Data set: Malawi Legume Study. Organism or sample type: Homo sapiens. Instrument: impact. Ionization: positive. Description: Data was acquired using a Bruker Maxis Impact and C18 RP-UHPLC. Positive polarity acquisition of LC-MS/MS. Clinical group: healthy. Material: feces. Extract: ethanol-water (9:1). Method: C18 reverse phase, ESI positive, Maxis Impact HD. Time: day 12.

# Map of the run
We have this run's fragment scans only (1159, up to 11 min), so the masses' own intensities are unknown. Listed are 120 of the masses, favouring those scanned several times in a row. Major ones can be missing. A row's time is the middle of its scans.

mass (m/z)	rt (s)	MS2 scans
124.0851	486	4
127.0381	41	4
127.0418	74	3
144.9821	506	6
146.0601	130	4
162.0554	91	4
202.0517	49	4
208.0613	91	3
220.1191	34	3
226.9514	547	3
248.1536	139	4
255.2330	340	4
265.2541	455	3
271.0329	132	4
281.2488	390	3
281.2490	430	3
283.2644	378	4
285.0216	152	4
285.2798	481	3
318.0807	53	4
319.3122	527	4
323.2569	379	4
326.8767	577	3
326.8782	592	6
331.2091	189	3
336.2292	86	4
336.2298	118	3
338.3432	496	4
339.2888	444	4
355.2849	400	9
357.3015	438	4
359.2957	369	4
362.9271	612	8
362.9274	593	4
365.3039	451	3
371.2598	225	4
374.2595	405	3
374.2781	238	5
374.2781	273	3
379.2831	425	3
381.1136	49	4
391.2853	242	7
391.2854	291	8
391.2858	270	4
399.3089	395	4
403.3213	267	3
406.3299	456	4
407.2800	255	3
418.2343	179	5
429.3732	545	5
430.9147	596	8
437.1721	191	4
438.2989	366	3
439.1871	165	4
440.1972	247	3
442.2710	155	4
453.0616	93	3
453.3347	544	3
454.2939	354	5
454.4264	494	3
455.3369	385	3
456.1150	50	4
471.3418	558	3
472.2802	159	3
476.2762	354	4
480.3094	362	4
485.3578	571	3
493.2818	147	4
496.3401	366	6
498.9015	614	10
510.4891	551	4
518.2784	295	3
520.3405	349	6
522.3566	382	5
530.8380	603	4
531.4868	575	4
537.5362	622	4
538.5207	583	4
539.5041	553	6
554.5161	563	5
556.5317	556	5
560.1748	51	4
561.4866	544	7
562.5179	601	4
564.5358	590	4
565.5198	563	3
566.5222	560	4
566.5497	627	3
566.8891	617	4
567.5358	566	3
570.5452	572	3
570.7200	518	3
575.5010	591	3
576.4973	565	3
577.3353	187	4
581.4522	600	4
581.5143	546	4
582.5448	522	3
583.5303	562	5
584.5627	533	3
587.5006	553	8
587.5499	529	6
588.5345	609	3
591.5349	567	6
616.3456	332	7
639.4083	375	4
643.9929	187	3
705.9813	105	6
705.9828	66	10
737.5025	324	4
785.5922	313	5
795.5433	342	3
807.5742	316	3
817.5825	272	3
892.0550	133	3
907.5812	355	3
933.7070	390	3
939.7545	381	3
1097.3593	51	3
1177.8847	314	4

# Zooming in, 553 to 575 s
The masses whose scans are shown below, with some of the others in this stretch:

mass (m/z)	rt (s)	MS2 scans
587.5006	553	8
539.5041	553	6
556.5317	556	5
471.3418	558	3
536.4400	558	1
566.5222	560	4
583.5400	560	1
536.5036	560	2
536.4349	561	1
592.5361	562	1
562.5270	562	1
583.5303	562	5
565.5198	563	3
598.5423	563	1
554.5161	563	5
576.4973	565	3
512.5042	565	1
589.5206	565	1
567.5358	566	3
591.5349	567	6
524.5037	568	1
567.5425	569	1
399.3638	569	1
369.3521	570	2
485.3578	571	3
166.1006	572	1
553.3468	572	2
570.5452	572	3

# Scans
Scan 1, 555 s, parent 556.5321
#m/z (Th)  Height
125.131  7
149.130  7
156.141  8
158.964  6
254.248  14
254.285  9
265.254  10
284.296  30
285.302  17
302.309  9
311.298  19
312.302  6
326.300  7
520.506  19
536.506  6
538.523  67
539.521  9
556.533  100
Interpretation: Composition C34H70NO4+; not identified further. Likely class: Sphingolipids.
Annotated peaks: 125.131 = C9H17+ | 254.248 = C16H32NO+ | 254.285 = C17H36N+ | 265.254 = C18H33O+ | 284.296 = C18H38NO+ | 311.298 = C20H39O2+ | 520.506 = C34H66NO2+ (2 H2O lost) | 538.523 = C34H68NO3+ (H2O lost) | 556.533 = C34H70NO4+ precursor

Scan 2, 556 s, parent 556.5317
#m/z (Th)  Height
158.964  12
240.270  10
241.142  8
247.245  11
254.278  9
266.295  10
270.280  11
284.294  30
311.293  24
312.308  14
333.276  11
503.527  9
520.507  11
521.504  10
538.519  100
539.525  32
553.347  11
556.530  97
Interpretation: Ion formula probably C34H70NO4+.
Annotated peaks: 240.270 = C16H34N+ | 247.245 = C18H31+ | 270.280 = C17H36NO+ | 284.294 = C18H38NO+ | 311.293 = C20H39O2+ | 520.507 = C34H66NO2+ (2 H2O lost) | 538.519 = C34H68NO3+ (H2O lost) | 556.530 = C34H70NO4+ precursor

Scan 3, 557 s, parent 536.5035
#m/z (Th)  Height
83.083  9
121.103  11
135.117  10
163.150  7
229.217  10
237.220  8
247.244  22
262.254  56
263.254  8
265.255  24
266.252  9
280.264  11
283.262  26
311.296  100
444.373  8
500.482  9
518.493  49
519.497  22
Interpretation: A weak lead: Cer 34:2;O2, C34H65NO3, [M+H]+.
Annotated peaks: 135.117 = C10H15+ | 163.150 = C12H19+ | 229.217 = C14H29O2+ | 237.220 = C16H29O+ | 247.244 = C18H31+ | 262.254 = C18H32N+ | 265.255 = C18H33O+ | 280.264 = C18H34NO+ | 283.262 = C18H35O2+ | 311.296 = C20H39O2+ | 500.482 = C34H62NO+ (2 H2O lost) | 518.493 = C34H64NO2+ (H2O lost)

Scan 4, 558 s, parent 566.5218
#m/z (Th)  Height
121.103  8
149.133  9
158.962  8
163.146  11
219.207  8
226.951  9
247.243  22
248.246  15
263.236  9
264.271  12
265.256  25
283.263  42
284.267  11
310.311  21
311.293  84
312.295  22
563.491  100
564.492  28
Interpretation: Fragments with one fitting formula: 121.103 C9H13+.

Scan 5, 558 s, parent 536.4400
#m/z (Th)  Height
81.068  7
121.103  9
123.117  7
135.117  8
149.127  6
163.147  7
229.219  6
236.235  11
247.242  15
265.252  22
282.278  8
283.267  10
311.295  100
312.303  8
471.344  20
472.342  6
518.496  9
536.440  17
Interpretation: Fragments with one fitting formula: 149.127 C6H17N2O2+, 135.117 C10H15+, 121.103 C9H13+.

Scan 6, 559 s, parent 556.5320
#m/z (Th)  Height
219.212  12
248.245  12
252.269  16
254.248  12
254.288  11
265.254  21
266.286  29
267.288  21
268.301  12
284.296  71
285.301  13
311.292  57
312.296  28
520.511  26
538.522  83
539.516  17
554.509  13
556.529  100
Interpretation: A weak lead: Cer 34:0;O3, C34H69NO4, [M+H]+.
Annotated peaks: 219.212 = C16H27+ | 252.269 = C17H34N+ | 254.248 = C16H32NO+ | 265.254 = C18H33O+ | 266.286 = C18H36N+ | 268.301 = C18H38N+ | 284.296 = C18H38NO+ | 311.292 = C20H39O2+ | 520.511 = C34H66NO2+ (2 H2O lost) | 538.522 = C34H68NO3+ (H2O lost) | 556.529 = C34H70NO4+ precursor

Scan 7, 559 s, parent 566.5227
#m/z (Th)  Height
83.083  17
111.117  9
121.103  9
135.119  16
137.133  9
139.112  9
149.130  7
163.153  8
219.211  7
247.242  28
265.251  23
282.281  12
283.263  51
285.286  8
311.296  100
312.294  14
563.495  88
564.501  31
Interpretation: Fragments with one fitting formula: 137.133 C10H17+, 111.117 C8H15+.

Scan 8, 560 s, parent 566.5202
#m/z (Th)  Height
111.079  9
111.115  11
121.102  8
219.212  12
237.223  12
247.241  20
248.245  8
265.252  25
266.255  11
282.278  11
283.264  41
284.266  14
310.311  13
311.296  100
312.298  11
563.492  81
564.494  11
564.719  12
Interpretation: Ion formula probably C36H69O4+. The selected precursor is its M+1 isotope peak.

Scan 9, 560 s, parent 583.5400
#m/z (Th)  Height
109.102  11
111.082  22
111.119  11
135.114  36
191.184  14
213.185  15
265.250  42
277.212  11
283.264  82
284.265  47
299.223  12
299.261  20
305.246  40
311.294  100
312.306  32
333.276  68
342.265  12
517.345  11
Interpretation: Ion formula probably C35H71N2O4+. Another ion of the same compound would help confirm this.
Annotated peaks: 109.102 = C8H13+ | 111.082 = C7H11O+ | 135.114 = C5H15N2O2+ | 213.185 = C13H25O2+ | 265.250 = C18H33O+ | 277.212 = C13H29N2O4+ | 283.264 = C18H35O2+ | 299.223 = C17H31O4+ | 311.294 = C20H39O2+ | 333.276 = C17H37N2O4+ | 342.265 = C19H36NO4+

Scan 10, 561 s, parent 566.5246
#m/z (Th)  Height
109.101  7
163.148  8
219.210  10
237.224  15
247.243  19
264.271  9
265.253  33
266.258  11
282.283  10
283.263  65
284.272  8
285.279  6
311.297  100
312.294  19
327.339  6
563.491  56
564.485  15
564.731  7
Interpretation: Ion formula probably C36H69O4+. The selected precursor is its M+1 isotope peak.

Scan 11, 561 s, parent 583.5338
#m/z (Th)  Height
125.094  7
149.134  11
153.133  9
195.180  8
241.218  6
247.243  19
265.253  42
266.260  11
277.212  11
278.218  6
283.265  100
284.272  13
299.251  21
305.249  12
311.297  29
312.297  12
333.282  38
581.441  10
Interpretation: Ion formula probably C36H71O5+.
Chance of each structure for C36H70O5 [M+H]+: 12-(7-hydroxyoctadecanoyloxy)octadecanoic acid, CCCCCCCCCCCC(O)CCCCCC(=O)OC(CCCCCC)CCCCCCCCCCC(=O)O, p=0.10 | 12-(12-hydroxyoctadecanoyloxy)octadecanoic acid, CCCCCCC(O)CCCCCCCCCCC(=O)OC(CCCCCC)CCCCCCCCCCC(=O)O, p=0.06 | not listed, p=0.84
Annotated peaks: 149.134 = C11H17+ | 241.218 = C15H29O2+ | 247.243 = C18H31+ | 265.253 = C18H33O+ | 283.265 = C18H35O2+ | 305.249 = C20H33O2+ | 311.297 = C20H39O2+

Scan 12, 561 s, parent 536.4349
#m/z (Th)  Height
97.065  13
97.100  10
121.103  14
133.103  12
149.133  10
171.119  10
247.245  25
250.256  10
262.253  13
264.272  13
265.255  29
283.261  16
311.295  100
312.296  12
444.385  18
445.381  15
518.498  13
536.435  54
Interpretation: Candidate ion formulas, none certain: C32H58NO5+ 0.28. Fragments with one fitting formula: 149.133 C11H17+, 121.103 C9H13+, 97.100 C7H13+.

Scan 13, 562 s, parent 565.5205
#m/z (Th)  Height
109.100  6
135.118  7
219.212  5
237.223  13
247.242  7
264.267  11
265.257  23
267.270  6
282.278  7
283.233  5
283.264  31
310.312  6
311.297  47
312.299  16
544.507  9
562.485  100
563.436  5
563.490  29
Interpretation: Composition C36H69O4+; not identified further. Much of the strong signal is not assigned to this ion.

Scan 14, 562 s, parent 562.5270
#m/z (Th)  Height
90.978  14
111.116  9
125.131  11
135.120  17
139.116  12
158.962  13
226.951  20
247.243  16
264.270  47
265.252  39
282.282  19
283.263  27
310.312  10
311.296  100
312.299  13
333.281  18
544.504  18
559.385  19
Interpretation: A weak lead: Cer 36:3;O2, C36H67NO3, [M+H]+. This scan alone may not settle the call.
Annotated peaks: 111.116 = C8H15+ | 125.131 = C9H17+ | 247.243 = C18H31+ | 264.270 = C18H34N+ | 265.252 = C18H33O+ | 282.282 = C18H36NO+ | 283.263 = C18H35O2+ | 310.312 = C20H40NO+ | 311.296 = C20H39O2+ | 333.281 = C22H37O2+ | 544.504 = C36H66NO2+ (H2O lost)

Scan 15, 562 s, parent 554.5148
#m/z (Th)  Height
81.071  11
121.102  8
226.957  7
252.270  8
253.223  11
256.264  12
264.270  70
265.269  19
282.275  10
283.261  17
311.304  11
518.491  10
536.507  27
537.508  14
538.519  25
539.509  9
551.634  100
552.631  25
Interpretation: Composition C34H68NO4+; not identified further.

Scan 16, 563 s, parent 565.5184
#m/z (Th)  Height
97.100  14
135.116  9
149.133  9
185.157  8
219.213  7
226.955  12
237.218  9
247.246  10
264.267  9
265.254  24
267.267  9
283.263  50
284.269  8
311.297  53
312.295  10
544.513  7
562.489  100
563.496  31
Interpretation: Composition C36H69O4+; not identified further. Much of the strong signal is not assigned to this ion.

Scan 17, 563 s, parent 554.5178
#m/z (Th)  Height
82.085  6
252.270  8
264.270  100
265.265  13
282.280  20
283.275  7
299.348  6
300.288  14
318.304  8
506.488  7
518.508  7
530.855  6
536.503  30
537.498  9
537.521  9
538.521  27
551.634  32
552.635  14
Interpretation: Likely the lipid Cer 34:1;O3 (C34H67NO4, [M+H]+).
Annotated peaks: 252.270 = C17H34N+ | 264.270 = C18H34N+ | 282.280 = C18H36NO+ | 300.288 = C18H38NO2+ | 318.304 = C18H40NO3+ | 506.488 = C33H64NO2+ (CH4O2 lost) | 536.503 = C34H66NO3+ (H2O lost)

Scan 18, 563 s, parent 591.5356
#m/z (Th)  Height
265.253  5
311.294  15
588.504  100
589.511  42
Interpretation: Composition C38H71O4+; not identified further. This scan alone may not settle the call. Much of the strong signal is not assigned to this ion.

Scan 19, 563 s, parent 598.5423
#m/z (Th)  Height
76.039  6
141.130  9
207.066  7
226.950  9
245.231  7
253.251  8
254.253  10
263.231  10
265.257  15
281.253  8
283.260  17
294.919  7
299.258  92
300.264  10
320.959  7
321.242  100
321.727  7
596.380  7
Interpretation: Likely formula C36H68O5 ([M+NH4]+, ion C36H72NO5+).
Annotated peaks: 253.251 = C17H33O+ | 283.260 = C18H35O2+ | 299.258 = C18H35O3+ | 321.242 = C20H33O3+

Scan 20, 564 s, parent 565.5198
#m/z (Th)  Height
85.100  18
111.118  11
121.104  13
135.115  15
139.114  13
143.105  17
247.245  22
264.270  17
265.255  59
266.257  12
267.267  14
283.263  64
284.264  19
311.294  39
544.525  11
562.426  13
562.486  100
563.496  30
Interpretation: Composition C36H69O4+; not identified further. Much of the strong signal is not assigned to this ion.

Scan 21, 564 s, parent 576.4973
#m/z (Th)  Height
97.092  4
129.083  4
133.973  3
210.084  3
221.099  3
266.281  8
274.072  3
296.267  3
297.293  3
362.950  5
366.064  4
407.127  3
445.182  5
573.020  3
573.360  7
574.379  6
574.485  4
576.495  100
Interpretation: Elutes with scan 17, and together they fit one molecule, C34H67NO4, as [M+H]+ there and [M+Na]+ here. The ion is then C34H67NNaO4+.

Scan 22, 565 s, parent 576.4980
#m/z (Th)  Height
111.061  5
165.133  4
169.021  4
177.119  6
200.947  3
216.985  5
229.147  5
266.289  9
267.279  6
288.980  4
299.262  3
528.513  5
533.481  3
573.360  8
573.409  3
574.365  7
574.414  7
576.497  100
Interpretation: Elutes with scan 17, and together they fit one molecule, C34H67NO4, as [M+H]+ there and [M+Na]+ here. The ion is then C34H67NNaO4+.

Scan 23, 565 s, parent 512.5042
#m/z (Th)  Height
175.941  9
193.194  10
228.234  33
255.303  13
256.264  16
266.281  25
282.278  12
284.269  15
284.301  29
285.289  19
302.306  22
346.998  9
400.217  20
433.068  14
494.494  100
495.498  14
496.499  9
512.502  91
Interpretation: Likely formula C32H65NO3 ([M+H]+, ion C32H66NO3+).
Annotated peaks: 193.194 = C14H25+ | 228.234 = C14H30NO+ | 255.303 = C18H39+ | 256.264 = C16H34NO+ | 266.281 = C18H36N+ | 282.278 = C18H36NO+ | 302.306 = C18H40NO2+ | 494.494 = C32H64NO2+ (H2O lost) | 512.502 = C32H66NO3+ precursor

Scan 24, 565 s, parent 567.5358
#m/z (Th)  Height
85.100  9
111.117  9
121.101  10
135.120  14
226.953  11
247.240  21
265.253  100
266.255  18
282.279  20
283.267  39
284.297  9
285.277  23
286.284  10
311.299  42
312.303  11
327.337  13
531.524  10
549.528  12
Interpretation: Ion formula probably C36H71O4+.

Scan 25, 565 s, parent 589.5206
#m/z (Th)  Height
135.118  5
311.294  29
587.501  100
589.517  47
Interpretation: Likely formula C36H70O4 ([M+Na]+, ion C36H70NaO4+).

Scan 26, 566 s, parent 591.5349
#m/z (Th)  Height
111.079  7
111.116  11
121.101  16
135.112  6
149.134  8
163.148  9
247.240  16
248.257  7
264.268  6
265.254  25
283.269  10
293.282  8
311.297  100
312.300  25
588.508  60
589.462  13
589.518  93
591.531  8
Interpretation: Composition C38H71O4+; not identified further.

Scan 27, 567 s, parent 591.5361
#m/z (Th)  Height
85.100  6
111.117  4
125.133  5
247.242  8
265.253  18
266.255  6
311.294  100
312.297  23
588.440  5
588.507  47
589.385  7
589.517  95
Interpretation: Composition C38H71O4+; not identified further.

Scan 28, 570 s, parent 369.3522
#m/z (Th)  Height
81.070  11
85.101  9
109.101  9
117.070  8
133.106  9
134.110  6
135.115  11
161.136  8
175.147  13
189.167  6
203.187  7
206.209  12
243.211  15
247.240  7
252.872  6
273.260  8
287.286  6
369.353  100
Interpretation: Ion formula probably C27H45+.

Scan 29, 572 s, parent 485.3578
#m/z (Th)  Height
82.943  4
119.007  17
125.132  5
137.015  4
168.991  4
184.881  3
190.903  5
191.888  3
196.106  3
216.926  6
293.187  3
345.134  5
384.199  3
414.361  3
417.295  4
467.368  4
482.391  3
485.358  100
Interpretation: Losses from the precursor: C5H8 to 417.295. Fragments with one fitting formula: 125.132 C9H17+.

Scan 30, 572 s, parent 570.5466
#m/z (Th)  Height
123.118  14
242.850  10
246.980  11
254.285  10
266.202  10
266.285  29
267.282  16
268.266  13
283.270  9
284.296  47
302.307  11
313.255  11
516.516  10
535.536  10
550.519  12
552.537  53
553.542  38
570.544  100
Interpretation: Likely formula C35H71NO4 ([M+H]+, ion C35H72NO4+).
Annotated peaks: 123.118 = C9H15+ | 254.285 = C17H36N+ | 266.285 = C18H36N+ | 268.266 = C17H34NO+ | 284.296 = C18H38NO+ | 302.307 = C18H40NO2+ | 516.516 = C35H66NO+ (3 H2O lost) | 552.537 = C35H70NO3+ (H2O lost)

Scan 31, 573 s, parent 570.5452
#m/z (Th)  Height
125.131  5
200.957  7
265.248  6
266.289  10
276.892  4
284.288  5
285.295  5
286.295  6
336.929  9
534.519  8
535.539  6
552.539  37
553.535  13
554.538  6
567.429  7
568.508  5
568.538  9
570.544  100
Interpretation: A weak lead: Cer 35:0;O3, C35H71NO4, [M+H]+.

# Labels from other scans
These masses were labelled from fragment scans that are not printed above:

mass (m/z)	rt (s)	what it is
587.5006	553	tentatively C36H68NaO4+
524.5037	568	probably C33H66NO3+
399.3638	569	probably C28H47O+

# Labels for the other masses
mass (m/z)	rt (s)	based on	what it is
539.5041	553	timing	probably [M+H-NH3]+ of the molecule that gives 556.5317 (tentatively Cer 34:0;O3)
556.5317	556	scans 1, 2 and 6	tentatively Cer 34:0;O3, C34H69NO4 [M+H]+
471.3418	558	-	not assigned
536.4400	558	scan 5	not assigned
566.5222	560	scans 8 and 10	perhaps an isotope peak of C36H69O4+
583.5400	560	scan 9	tentatively C35H71N2O4+
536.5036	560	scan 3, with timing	tentatively Cer 34:2;O2, C34H65NO3 [M+H]+, though it may just be [M+H-H2O]+ of the molecule that gives 554.5161 (likely Cer 34:1;O3)
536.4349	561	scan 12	not assigned
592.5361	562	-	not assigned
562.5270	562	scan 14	tentatively Cer 36:3;O2, C36H67NO3 [M+H]+
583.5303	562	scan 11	tentatively C36H71O5+
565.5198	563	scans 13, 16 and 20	probably C36H69O4+ (the spectrum may be mixed)
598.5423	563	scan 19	probably C36H68O5 [M+NH4]+
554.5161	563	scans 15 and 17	likely Cer 34:1;O3, C34H67NO4 [M+H]+
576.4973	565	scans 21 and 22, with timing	probably [M+Na]+ of the molecule that gives 554.5161 (likely Cer 34:1;O3)
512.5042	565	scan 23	probably C32H65NO3 [M+H]+
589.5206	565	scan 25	probably C36H70O4 [M+Na]+
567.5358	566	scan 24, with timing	probably [M+H]+ of the molecule that gives 589.5206 (C36H70O4)
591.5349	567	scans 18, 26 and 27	probably C38H71O4+ (the spectrum may be mixed)
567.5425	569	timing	probably [M+H]+ of the molecule that gives 589.5206 (C36H70O4)
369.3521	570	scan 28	tentatively C27H45+
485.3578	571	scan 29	not assigned
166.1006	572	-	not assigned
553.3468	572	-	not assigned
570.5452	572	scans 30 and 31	tentatively Cer 35:0;O3, C35H71NO4 [M+H]+

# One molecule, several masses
- At 556 s, 2 masses probably come from one molecule, tentatively Cer 34:0;O3 (C34H69NO4): 556.5317 [M+H]+ and 539.5041 [M+H-NH3]+.
- At 563 s, 2 masses probably come from one molecule, likely Cer 34:1;O3 (C34H67NO4): 554.5161 [M+H]+ and 576.4973 [M+Na]+.
- At 565 s, 3 masses probably come from one molecule, C36H70O4: 589.5206 [M+Na]+, 567.5358 [M+H]+ and 567.5425 [M+H]+.